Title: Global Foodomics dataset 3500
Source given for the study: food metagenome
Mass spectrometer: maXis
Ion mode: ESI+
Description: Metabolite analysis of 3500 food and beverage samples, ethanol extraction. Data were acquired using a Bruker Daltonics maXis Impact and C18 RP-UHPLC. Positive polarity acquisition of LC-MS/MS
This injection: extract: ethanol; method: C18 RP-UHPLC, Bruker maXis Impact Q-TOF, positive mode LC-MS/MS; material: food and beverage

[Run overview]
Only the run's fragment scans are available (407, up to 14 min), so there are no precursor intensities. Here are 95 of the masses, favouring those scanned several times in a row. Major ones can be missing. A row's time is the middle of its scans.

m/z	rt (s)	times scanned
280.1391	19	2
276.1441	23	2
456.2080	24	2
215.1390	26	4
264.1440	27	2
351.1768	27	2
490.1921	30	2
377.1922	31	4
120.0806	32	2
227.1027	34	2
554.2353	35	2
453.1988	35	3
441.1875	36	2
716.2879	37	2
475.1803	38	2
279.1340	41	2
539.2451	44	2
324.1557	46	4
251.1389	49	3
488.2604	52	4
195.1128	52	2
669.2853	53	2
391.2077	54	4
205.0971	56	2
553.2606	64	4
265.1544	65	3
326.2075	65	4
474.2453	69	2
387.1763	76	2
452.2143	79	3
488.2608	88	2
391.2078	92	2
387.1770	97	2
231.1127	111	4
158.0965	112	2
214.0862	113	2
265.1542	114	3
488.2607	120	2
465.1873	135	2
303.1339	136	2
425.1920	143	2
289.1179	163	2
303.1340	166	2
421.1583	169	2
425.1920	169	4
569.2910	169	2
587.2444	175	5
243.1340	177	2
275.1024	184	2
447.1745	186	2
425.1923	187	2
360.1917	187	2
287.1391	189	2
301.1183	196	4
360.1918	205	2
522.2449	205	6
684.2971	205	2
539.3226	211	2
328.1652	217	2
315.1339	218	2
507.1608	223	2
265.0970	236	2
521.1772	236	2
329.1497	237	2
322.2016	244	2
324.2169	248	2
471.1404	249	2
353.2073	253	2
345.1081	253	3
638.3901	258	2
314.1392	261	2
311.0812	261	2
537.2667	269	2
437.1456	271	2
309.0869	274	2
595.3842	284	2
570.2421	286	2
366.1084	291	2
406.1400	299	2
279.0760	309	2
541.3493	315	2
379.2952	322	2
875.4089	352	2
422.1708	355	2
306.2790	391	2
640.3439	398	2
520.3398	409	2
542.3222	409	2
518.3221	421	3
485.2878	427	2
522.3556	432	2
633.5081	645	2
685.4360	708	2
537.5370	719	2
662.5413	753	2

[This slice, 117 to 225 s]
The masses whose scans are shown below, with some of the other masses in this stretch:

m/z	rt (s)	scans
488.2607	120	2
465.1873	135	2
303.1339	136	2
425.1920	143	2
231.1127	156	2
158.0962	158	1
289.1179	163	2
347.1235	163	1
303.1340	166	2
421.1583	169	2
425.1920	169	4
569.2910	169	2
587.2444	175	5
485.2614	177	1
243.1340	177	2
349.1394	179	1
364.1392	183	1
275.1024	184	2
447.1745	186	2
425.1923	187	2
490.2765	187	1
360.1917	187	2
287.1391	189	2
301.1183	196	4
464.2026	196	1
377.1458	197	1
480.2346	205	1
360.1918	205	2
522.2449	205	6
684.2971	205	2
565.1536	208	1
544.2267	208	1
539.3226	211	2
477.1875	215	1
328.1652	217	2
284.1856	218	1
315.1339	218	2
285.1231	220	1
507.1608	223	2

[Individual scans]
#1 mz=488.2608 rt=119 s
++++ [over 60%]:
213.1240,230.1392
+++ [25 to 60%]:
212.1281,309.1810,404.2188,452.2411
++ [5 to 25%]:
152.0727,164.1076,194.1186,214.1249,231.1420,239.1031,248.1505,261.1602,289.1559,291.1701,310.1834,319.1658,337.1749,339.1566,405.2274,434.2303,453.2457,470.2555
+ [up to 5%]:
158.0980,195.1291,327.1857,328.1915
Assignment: Likely formula C22H37N3O9 ([M+H]+, ion C22H38N3O9+). Confidence 0.94.
Chance of each structure for C22H37N3O9 [M+H]+:
  CC(C)CC(NCC(=O)C(O)C(O)C(O)CO)C(=O)N1CCCC1C(=O)N1CCCC1C(=O)O (in silico), p=0.10
  CCC(C)C(NCC(=O)C(O)C(O)C(O)CO)C(=O)N1CCCC1C(=O)N1CCCC1C(=O)O (in silico), p=0.06
  other, p=0.84
Peak formulas, by exact mass:
  404.2188 = C21H30N3O5+
  337.1749 = C17H25N2O5+ (loss of C5H13NO4)
  328.1915 = C20H26NO3+
  309.1810 = C16H25N2O4+ (loss of C6H13NO5)
  291.1701 = C16H23N2O3+ (loss of C6H15NO6)
  261.1602 = C15H21N2O2+
  239.1031 = C11H15N2O4+
  230.1392 = C11H20NO4+
  213.1240 = C10H17N2O3+
  212.1281 = C11H18NO3+
  164.1076 = C10H14NO+

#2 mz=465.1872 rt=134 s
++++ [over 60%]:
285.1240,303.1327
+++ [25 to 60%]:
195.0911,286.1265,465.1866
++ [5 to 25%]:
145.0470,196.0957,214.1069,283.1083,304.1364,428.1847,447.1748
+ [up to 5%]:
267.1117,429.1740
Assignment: Likely formula C22H28N2O9 ([M+H]+, ion C22H29N2O9+). Confidence 0.96. Class: Harmala alkaloids.
Peak formulas, by exact mass:
  465.1866 = C22H29N2O9+ (precursor)
  447.1748 = C22H27N2O8+ (loss of H2O)
  303.1327 = C16H19N2O4+ (loss of C6H10O5)
  285.1240 = C16H17N2O3+ (loss of C6H12O6)
  283.1083 = C16H15N2O3+ (loss of C6H14O6)
  267.1117 = C16H15N2O2+ (loss of C6H14O7)
  214.1069 = C10H16NO4+
  195.0911 = C13H11N2+

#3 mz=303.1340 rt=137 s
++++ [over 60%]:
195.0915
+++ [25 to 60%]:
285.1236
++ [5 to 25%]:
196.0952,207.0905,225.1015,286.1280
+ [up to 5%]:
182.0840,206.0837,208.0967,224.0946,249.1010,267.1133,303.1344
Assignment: The ion is C16H19N2O4+. Confidence 1.00. Class: Harmala alkaloids.
Peak formulas, by exact mass:
  303.1344 = C16H19N2O4+ (precursor)
  285.1236 = C16H17N2O3+ (loss of H2O)
  225.1015 = C14H13N2O+ (loss of C2H6O3)
  195.0915 = C13H11N2+ (loss of C3H8O4)

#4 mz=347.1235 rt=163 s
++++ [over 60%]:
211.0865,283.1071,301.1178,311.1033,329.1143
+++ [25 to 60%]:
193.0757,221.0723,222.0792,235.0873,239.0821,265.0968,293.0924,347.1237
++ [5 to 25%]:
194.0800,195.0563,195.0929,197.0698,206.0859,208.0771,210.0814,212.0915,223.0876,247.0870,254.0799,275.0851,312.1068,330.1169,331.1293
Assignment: Likely formula C17H18N2O6 ([M+H]+, ion C17H19N2O6+). Confidence 0.99.
Chance of each structure for C17H18N2O6 [M+H]+:
  O=C(O)c1cc2c([nH]c3ccccc32)c(C(O)CC(O)C(O)CO)n1 (in silico), p=0.14
  other, p=0.86
Peak formulas, by exact mass:
  347.1237 = C17H19N2O6+ (precursor)
  311.1033 = C17H15N2O4+ (loss of 2 H2O)
  301.1178 = C16H17N2O4+ (loss of CH2O2)
  293.0924 = C17H13N2O3+ (loss of 3 H2O)
  283.1071 = C16H15N2O3+ (loss of CH2O2 + H2O)
  265.0968 = C16H13N2O2+
  247.0870 = C16H11N2O+
  239.0821 = C14H11N2O2+ (loss of C3H8O4)
  235.0873 = C15H11N2O+
  222.0792 = C14H10N2O+•
  211.0865 = C13H11N2O+ (loss of C4H8O5)
  197.0698 = C12H9N2O+ (loss of C5H10O5)
  193.0757 = C13H9N2+ (loss of C4H10O6)

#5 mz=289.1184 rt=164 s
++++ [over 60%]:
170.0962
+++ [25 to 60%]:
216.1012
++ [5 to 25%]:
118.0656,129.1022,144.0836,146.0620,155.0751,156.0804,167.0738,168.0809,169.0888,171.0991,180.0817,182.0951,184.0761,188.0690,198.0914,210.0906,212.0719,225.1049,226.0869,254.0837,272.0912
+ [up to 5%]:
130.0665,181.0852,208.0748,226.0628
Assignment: Likely formula C15H16N2O4 ([M+H]+, ion C15H17N2O4+). Confidence 0.99.
Chance of each structure for C15H16N2O4 [M+H]+:
  O=C(O)CCC1NC(C(=O)O)Cc2c1[nH]c1ccccc21, p=0.49
  O=C(O)CCC1(C(=O)O)NCCc2c1[nH]c1ccccc21, p=0.09
  other, p=0.42
Peak formulas, by exact mass:
  272.0912 = C15H14NO4+ (loss of NH3)
  226.0869 = C14H12NO2+ (loss of CH5NO2)
  216.1012 = C13H14NO2+ (loss of C2H3NO2)
  210.0906 = C14H12NO+ (loss of CH5NO3)
  208.0748 = C14H10NO+
  198.0914 = C13H12NO+ (loss of C2H5NO3)
  184.0761 = C12H10NO+ (loss of C3H7NO3)
  170.0962 = C12H12N+ (loss of C3H5NO4)
  168.0809 = C12H10N+ (loss of C3H7NO4)
  156.0804 = C11H10N+ (loss of C4H7NO4)
  118.0656 = C8H8N+ (loss of C7H9NO4)

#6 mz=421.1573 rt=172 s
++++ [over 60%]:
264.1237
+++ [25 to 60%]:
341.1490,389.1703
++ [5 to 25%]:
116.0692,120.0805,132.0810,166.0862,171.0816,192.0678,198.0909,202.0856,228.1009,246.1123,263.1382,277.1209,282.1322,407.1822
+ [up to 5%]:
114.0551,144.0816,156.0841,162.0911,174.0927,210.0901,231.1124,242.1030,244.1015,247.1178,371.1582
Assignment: Low-mass fragments fit 132.0810 C9H10N+, 120.0805 C8H10N+.

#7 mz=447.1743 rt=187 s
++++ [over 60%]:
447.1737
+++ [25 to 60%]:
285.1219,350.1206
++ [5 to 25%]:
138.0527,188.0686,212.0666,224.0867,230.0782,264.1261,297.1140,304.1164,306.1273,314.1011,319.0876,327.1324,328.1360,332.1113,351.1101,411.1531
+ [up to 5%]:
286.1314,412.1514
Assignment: Likely formula C20H28N2O8 ([M+Na]+, ion C20H28N2NaO8+). Confidence 0.92. Class: Carboxylic acids and derivatives. This ion alone may not settle the call.
Peak formulas, by exact mass:
  447.1737 = C20H28N2NaO8+ (precursor)
  350.1206 = C15H21NNaO7+ (loss of C5H7NO)
  328.1360 = C13H23NNaO7+ (loss of C7H5NO)
  327.1324 = C16H20N2NaO4+ (loss of C4H8O4)
  314.1011 = C17H16NO5+
  304.1164 = C14H19NNaO5+ (loss of C6H9NO3)
  286.1314 = C16H18N2O3+•
  285.1219 = C14H18N2NaO3+ (loss of C6H10O5)
  264.1261 = C17H16N2O+•
  230.0782 = C11H13NNaO3+
  188.0686 = C9H11NNaO2+
  138.0527 = C5H9NNaO2+

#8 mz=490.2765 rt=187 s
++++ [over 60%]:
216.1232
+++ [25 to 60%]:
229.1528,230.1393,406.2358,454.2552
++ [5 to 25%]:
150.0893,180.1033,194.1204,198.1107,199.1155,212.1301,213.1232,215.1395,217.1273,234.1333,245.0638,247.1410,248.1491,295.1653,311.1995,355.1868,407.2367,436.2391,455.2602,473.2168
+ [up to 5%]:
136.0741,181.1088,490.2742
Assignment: Likely formula C22H39N3O9 ([M+H]+, ion C22H40N3O9+). Confidence 0.95. Class: Carboxylic acids and derivatives.
Chance of each structure for C22H39N3O9 [M+H]+:
  CC(C)CC(NC(=O)C1CCCN1C(=O)C(NCC(=O)C(O)C(O)C(O)CO)C(C)C)C(=O)O (in silico), p=0.06
  CCC(C)C(NC(=O)C1CCCN1C(=O)C(NCC(=O)C(O)C(O)C(O)CO)C(C)C)C(=O)O (in silico), p=0.05
  other, p=0.89
Peak formulas, by exact mass:
  490.2742 = C22H40N3O9+ (precursor)
  454.2552 = C22H36N3O7+ (loss of 2 H2O)
  355.1868 = C17H27N2O6+ (loss of C5H13NO3)
  311.1995 = C21H27O2+
  295.1653 = C15H23N2O4+ (loss of C7H17NO5)
  248.1491 = C11H22NO5+
  234.1333 = C10H20NO5+
  230.1393 = C11H20NO4+
  216.1232 = C10H18NO4+
  215.1395 = C10H19N2O3+
  213.1232 = C10H17N2O3+

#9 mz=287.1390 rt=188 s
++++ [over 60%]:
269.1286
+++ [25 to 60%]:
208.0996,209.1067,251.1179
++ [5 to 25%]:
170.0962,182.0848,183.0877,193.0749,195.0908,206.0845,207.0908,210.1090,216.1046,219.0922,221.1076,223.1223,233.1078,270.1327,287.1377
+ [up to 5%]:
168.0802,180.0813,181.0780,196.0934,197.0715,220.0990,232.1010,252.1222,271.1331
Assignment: Likely formula C16H18N2O3 ([M+H]+, ion C16H19N2O3+). Confidence 0.99. Class: Harmala alkaloids.
Chance of each structure for C16H18N2O3 [M+H]+:
  5-(9H-pyrido[3,4-b]indol-1-yl)pentane-1,2,5-triol, OCC(O)CCC(O)c1nccc2c1[nH]c1ccccc12 (in silico), p=0.07
  CC(C(O)CO)C(O)c1nccc2c1[nH]c1ccccc12 (in silico), p=0.05
  OCC(O)C(O)CCc1nccc2c1[nH]c1ccccc12 (in silico), p=0.03
  other, p=0.85
Peak formulas, by exact mass:
  287.1377 = C16H19N2O3+ (precursor)
  269.1286 = C16H17N2O2+ (loss of H2O)
  251.1179 = C16H15N2O+ (loss of 2 H2O)
  233.1078 = C16H13N2+ (loss of 3 H2O)
  223.1223 = C15H15N2+ (loss of CH2O2 + H2O)
  221.1076 = C15H13N2+
  219.0922 = C15H11N2+
  209.1067 = C14H13N2+ (loss of C2H6O3)
  208.0996 = C14H12N2+•
  207.0908 = C14H11N2+
  206.0845 = C14H10N2+•
  197.0715 = C12H9N2O+ (loss of C4H10O2)
  195.0908 = C13H11N2+ (loss of C3H8O3)
  180.0813 = C13H10N+ (loss of C3H9NO3)
  170.0962 = C12H12N+ (loss of C4H7NO3)

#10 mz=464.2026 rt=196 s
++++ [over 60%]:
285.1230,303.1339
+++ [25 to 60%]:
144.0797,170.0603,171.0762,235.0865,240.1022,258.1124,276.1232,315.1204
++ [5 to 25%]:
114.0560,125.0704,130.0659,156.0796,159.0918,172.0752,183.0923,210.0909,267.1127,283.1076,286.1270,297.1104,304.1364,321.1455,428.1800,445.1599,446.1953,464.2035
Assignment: Likely formula C22H29N3O8 ([M+H]+, ion C22H30N3O8+). Confidence 0.90.
Chance of each structure for C22H29N3O8 [M+H]+:
  O=C(CNC(Cc1c[nH]c2ccccc12)C(=O)N1CCCC1C(=O)O)C(O)C(O)C(O)CO (in silico), p=0.08
  NC(Cc1cn(C2OC(CO)C(O)C(O)C2O)c2ccccc12)C(=O)N1CCCC1C(=O)O (in silico), p=0.03
  other, p=0.89
Peak formulas, by exact mass:
  464.2035 = C22H30N3O8+ (precursor)
  428.1800 = C22H26N3O6+ (loss of 2 H2O)
  315.1204 = C16H17N3O4+•
  303.1339 = C16H19N2O4+ (loss of C6H11NO4)
  297.1104 = C16H15N3O3+•
  285.1230 = C16H17N2O3+ (loss of C6H13NO5)
  283.1076 = C16H15N2O3+ (loss of C6H15NO5)
  276.1232 = C15H18NO4+ (loss of C7H12N2O4)
  267.1127 = C16H15N2O2+ (loss of C6H15NO6)
  258.1124 = C15H16NO3+
  240.1022 = C15H14NO2+
  235.0865 = C15H11N2O+
  210.0909 = C14H12NO+
  183.0923 = C12H11N2+
  172.0752 = C11H10NO+
  171.0762 = C7H11N2O3+
  170.0603 = C11H8NO+
  159.0918 = C10H11N2+
  144.0797 = C10H10N+
  130.0659 = C9H8N+
  125.0704 = C6H9N2O+

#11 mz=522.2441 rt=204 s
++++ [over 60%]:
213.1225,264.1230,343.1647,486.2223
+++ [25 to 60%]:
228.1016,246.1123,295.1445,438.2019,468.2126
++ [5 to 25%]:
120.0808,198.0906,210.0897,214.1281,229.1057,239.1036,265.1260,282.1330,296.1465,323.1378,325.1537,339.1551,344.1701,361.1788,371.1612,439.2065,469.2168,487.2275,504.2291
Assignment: Likely formula C25H35N3O9 ([M+H]+, ion C25H36N3O9+). Confidence 0.93. Class: Carboxylic acids and derivatives.
Chance of each structure for C25H35N3O9 [M+H]+:
  O=C(CNC(Cc1ccccc1)C(=O)N1CCCC1C(=O)N1CCCC1C(=O)O)C(O)C(O)C(O)CO (in silico), p=0.14
  O=C(O)C1CCCN1C(=O)C1CCCN1C(=O)C(Cc1ccccc1)NCC1(O)OC(CO)C(O)C1O (in silico), p=0.04
  other, p=0.82
Peak formulas, by exact mass:
  486.2223 = C25H32N3O7+ (loss of 2 H2O)
  468.2126 = C25H30N3O6+ (loss of 3 H2O)
  438.2019 = C24H28N3O5+
  371.1612 = C20H23N2O5+ (loss of C5H13NO4)
  361.1788 = C24H25O3+
  343.1647 = C19H23N2O4+ (loss of C6H13NO5)
  339.1551 = C16H23N2O6+ (loss of C9H13NO3)
  325.1537 = C19H21N2O3+ (loss of C6H15NO6)
  295.1445 = C18H19N2O2+
  282.1330 = C14H20NO5+
  264.1230 = C14H18NO4+
  246.1123 = C14H16NO3+
  228.1016 = C14H14NO2+
  213.1225 = C10H17N2O3+
  198.0906 = C13H12NO+
  120.0808 = C8H10N+

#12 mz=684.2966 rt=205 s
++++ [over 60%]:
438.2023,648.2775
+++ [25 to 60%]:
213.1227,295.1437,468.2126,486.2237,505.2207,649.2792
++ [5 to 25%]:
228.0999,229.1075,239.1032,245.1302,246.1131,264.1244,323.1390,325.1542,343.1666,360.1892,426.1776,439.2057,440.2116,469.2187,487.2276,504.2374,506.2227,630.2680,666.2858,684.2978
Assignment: Losses from the precursor: H2O to 666.2858, C12H20O10 to 360.1892.

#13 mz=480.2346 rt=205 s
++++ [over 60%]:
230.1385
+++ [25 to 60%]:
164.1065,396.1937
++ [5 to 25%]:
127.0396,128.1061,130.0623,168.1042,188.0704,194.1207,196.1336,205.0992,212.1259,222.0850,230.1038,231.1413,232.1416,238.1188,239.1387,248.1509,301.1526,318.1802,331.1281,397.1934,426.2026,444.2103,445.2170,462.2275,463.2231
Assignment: Likely formula C23H33N3O8 ([M+H]+, ion C23H34N3O8+). Confidence 0.93. Class: Carboxylic acids and derivatives.
Chance of each structure for C23H33N3O8 [M+H]+:
  CC(C)CC(NCC(=O)C(O)C(O)C(O)CO)C(=O)NC(Cc1c[nH]c2ccccc12)C(=O)O (in silico), p=0.15
  CCC(C)C(NCC(=O)C(O)C(O)C(O)CO)C(=O)NC(Cc1c[nH]c2ccccc12)C(=O)O (in silico), p=0.04
  other, p=0.81
Peak formulas, by exact mass:
  426.2026 = C23H28N3O5+ (loss of 3 H2O)
  331.1281 = C17H19N2O5+ (loss of C6H15NO3)
  318.1802 = C17H24N3O3+ (loss of C6H10O5)
  239.1387 = C12H19N2O3+
  238.1188 = C11H16N3O3+
  230.1385 = C11H20NO4+
  196.1336 = C11H18NO2+
  188.0704 = C11H10NO2+
  164.1065 = C10H14NO+
  128.1061 = C7H14NO+
  127.0396 = C6H7O3+

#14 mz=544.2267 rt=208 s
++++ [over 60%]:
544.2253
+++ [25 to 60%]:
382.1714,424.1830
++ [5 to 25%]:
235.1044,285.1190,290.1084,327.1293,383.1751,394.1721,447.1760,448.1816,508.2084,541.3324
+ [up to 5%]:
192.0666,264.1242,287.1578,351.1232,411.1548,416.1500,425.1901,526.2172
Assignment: Comes out with scan 11, and together they fit one molecule, C25H35N3O9, as [M+H]+ there and [M+Na]+ here. The ion is then C25H35N3NaO9+.
Peak formulas, by exact mass:
  544.2253 = C25H35N3NaO9+ (precursor)
  526.2172 = C25H33N3NaO8+ (loss of H2O)
  448.1816 = C20H29N2NaO8+•
  447.1760 = C22H27N2O8+ (loss of C3H8NNaO)
  424.1830 = C21H27N3NaO5+ (loss of C4H8O4)
  411.1548 = C22H23N2O6+
  394.1721 = C20H25N3NaO4+ (loss of C5H10O5)
  382.1714 = C16H27N2NaO7+•
  287.1578 = C11H24N2NaO5+
  235.1044 = C10H16N2NaO3+
  192.0666 = C11H9N2Na+•

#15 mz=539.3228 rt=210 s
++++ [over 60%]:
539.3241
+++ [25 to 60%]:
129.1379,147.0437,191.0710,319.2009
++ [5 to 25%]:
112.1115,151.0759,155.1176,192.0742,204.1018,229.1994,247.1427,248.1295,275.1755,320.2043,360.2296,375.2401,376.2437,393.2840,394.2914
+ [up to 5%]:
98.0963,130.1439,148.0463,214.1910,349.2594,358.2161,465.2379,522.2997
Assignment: Likely formula C30H42N4O5 ([M+H]+, ion C30H43N4O5+). Confidence 0.99.
Chance of each structure for C30H42N4O5 [M+H]+:
  COc1ccc(C=CC(=O)N2CCCCNCCCNC(c3ccc(O)cc3)CC(=O)NCCC2)cc1OC (in silico), p=0.13
  other, p=0.87
Peak formulas, by exact mass:
  539.3241 = C30H43N4O5+ (precursor)
  465.2379 = C27H33N2O5+ (loss of C3H10N2)
  358.2161 = C25H28NO+ (loss of C5H15N3O4)
  349.2594 = C19H33N4O2+ (loss of C11H10O3)
  319.2009 = C18H27N2O3+
  275.1755 = C16H23N2O2+
  214.1910 = C11H24N3O+
  204.1018 = C12H14NO2+
  191.0710 = C11H11O3+
  155.1176 = C8H15N2O+
  151.0759 = C9H11O2+
  147.0437 = C9H7O2+
  129.1379 = C7H17N2+
  112.1115 = C7H14N+
  98.0963 = C6H12N+

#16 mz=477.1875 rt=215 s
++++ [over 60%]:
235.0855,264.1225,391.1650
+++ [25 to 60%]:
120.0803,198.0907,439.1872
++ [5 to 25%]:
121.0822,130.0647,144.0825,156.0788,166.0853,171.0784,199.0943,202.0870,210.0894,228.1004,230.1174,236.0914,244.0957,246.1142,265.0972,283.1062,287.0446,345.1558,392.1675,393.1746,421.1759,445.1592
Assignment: Low-mass fragments fit 130.0647 C9H8N+, 120.0803 C8H10N+.

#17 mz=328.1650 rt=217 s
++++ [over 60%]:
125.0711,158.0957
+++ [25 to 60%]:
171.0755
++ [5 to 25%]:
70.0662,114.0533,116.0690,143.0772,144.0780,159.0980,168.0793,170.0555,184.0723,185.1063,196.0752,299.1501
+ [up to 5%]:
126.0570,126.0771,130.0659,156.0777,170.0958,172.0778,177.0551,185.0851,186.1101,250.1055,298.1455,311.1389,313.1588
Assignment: Likely formula C18H21N3O3 ([M+H]+, ion C18H22N3O3+). Confidence 0.99. Class: Harmala alkaloids.
Chance of each structure for C18H21N3O3 [M+H]+:
  CC1NC(C(=O)N2CCCC2C(=O)O)Cc2c1[nH]c1ccccc21 (in silico), p=0.17
  other, p=0.83
Peak formulas, by exact mass:
  311.1389 = C18H19N2O3+ (loss of NH3)
  196.0752 = C13H10NO+ (loss of C5H12N2O2)
  185.1063 = C12H13N2+ (loss of C6H9NO3)
  177.0551 = C10H9O3+ (loss of C8H13N3)
  171.0755 = C7H11N2O3+ (loss of C11H11N)
  170.0958 = C12H12N+ (loss of C6H10N2O3)
  170.0555 = C6H8N3O3+ (loss of C12H14)
  158.0957 = C11H12N+ (loss of C7H10N2O3)
  130.0659 = C9H8N+ (loss of C9H14N2O3)
  125.0711 = C6H9N2O+

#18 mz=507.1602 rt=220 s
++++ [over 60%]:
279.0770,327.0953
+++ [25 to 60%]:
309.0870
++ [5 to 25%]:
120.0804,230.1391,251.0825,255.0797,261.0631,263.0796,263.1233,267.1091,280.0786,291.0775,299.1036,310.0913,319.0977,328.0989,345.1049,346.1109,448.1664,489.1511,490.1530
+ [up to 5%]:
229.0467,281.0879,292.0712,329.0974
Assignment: Likely formula C23H26N2O11 ([M+H]+, ion C23H27N2O11+). Confidence 0.91.
Peak formulas, by exact mass:
  489.1511 = C23H25N2O10+ (loss of H2O)
  345.1049 = C14H19NO9+•
  327.0953 = C14H17NO8+•
  319.0977 = C8H19N2O11+ (loss of C15H8)
  309.0870 = C17H13N2O4+ (loss of C6H14O7)
  279.0770 = C16H11N2O3+
  263.1233 = C10H19N2O6+
  261.0631 = C13H11NO5+•
  255.0797 = C19H11O+
  230.1391 = C11H20NO4+
  120.0804 = C8H10N+

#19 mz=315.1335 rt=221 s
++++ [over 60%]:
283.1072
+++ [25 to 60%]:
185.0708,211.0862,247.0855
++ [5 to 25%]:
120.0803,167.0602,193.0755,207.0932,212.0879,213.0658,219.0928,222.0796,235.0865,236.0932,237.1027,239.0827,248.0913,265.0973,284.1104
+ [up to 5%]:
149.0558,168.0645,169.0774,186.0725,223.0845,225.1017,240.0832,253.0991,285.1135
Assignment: Likely formula C17H18N2O4 ([M+H]+, ion C17H19N2O4+). Confidence 0.99. Class: Harmala alkaloids.
Chance of each structure for C17H18N2O4 [M+H]+:
  COC(CC(=O)c1nccc2c1[nH]c1ccccc12)C(O)CO (in silico), p=0.13
  other, p=0.87
Peak formulas, by exact mass:
  283.1072 = C16H15N2O3+ (loss of CH4O)
  265.0973 = C16H13N2O2+
  247.0855 = C16H11N2O+
  237.1027 = C15H13N2O+ (loss of C2H6O3)
  235.0865 = C15H11N2O+
  225.1017 = C14H13N2O+ (loss of C3H6O3)
  213.0658 = C12H9N2O2+ (loss of C5H10O2)
  211.0862 = C13H11N2O+ (loss of C4H8O3)
  193.0755 = C13H9N2+ (loss of C4H10O4)
  185.0708 = C11H9N2O+ (loss of C6H10O3)
  167.0602 = C11H7N2+ (loss of C6H12O4)
  120.0803 = C8H10N+ (loss of C9H9NO4)

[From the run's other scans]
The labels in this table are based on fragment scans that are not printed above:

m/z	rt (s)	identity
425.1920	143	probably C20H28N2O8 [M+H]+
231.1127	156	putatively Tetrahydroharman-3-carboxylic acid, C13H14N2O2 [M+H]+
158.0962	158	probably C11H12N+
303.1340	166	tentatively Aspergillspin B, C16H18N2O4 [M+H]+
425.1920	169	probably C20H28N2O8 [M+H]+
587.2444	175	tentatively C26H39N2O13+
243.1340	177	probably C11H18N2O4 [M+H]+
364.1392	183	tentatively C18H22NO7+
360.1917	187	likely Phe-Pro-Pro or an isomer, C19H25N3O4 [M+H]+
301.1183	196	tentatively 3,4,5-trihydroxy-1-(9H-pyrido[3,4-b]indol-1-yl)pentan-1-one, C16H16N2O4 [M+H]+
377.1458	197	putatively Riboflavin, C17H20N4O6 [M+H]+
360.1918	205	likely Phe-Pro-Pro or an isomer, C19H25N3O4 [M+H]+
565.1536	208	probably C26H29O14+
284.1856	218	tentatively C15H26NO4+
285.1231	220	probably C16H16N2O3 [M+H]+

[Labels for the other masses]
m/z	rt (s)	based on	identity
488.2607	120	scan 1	probably C22H37N3O9 [M+H]+
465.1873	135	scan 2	probably C22H28N2O9 [M+H]+
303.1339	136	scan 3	C16H19N2O4+
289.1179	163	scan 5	probably C15H16N2O4 [M+H]+
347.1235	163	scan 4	probably C17H18N2O6 [M+H]+
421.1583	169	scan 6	unlabelled
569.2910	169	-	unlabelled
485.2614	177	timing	probably [2M+H]+ of the molecule that gives 243.1340 (C11H18N2O4)
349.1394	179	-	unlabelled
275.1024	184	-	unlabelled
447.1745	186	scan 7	probably C20H28N2O8 [M+Na]+
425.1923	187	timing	probably [M+H]+ of the molecule that gives 447.1745 (C20H28N2O8)
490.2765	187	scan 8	probably C22H39N3O9 [M+H]+
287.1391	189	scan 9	probably C16H18N2O3 [M+H]+
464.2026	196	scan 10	probably C22H29N3O8 [M+H]+
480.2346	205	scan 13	probably C23H33N3O8 [M+H]+
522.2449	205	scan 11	probably C25H35N3O9 [M+H]+
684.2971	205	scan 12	unlabelled
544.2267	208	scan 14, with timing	probably [M+Na]+ of the molecule that gives 522.2449 (C25H35N3O9)
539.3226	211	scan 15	probably C30H42N4O5 [M+H]+
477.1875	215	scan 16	unlabelled
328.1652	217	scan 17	probably C18H21N3O3 [M+H]+
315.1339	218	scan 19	probably C17H18N2O4 [M+H]+
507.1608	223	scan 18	probably C23H26N2O11 [M+H]+

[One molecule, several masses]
- At 177 s, 2 masses probably come from one molecule, C11H18N2O4: 243.1340 [M+H]+ and 485.2614 [2M+H]+.
- At 186 s, 2 masses probably come from one molecule, C20H28N2O8: 447.1745 [M+Na]+ and 425.1923 [M+H]+.
- At 205 s, 2 masses probably come from one molecule, C25H35N3O9: 522.2449 [M+H]+ and 544.2267 [M+Na]+.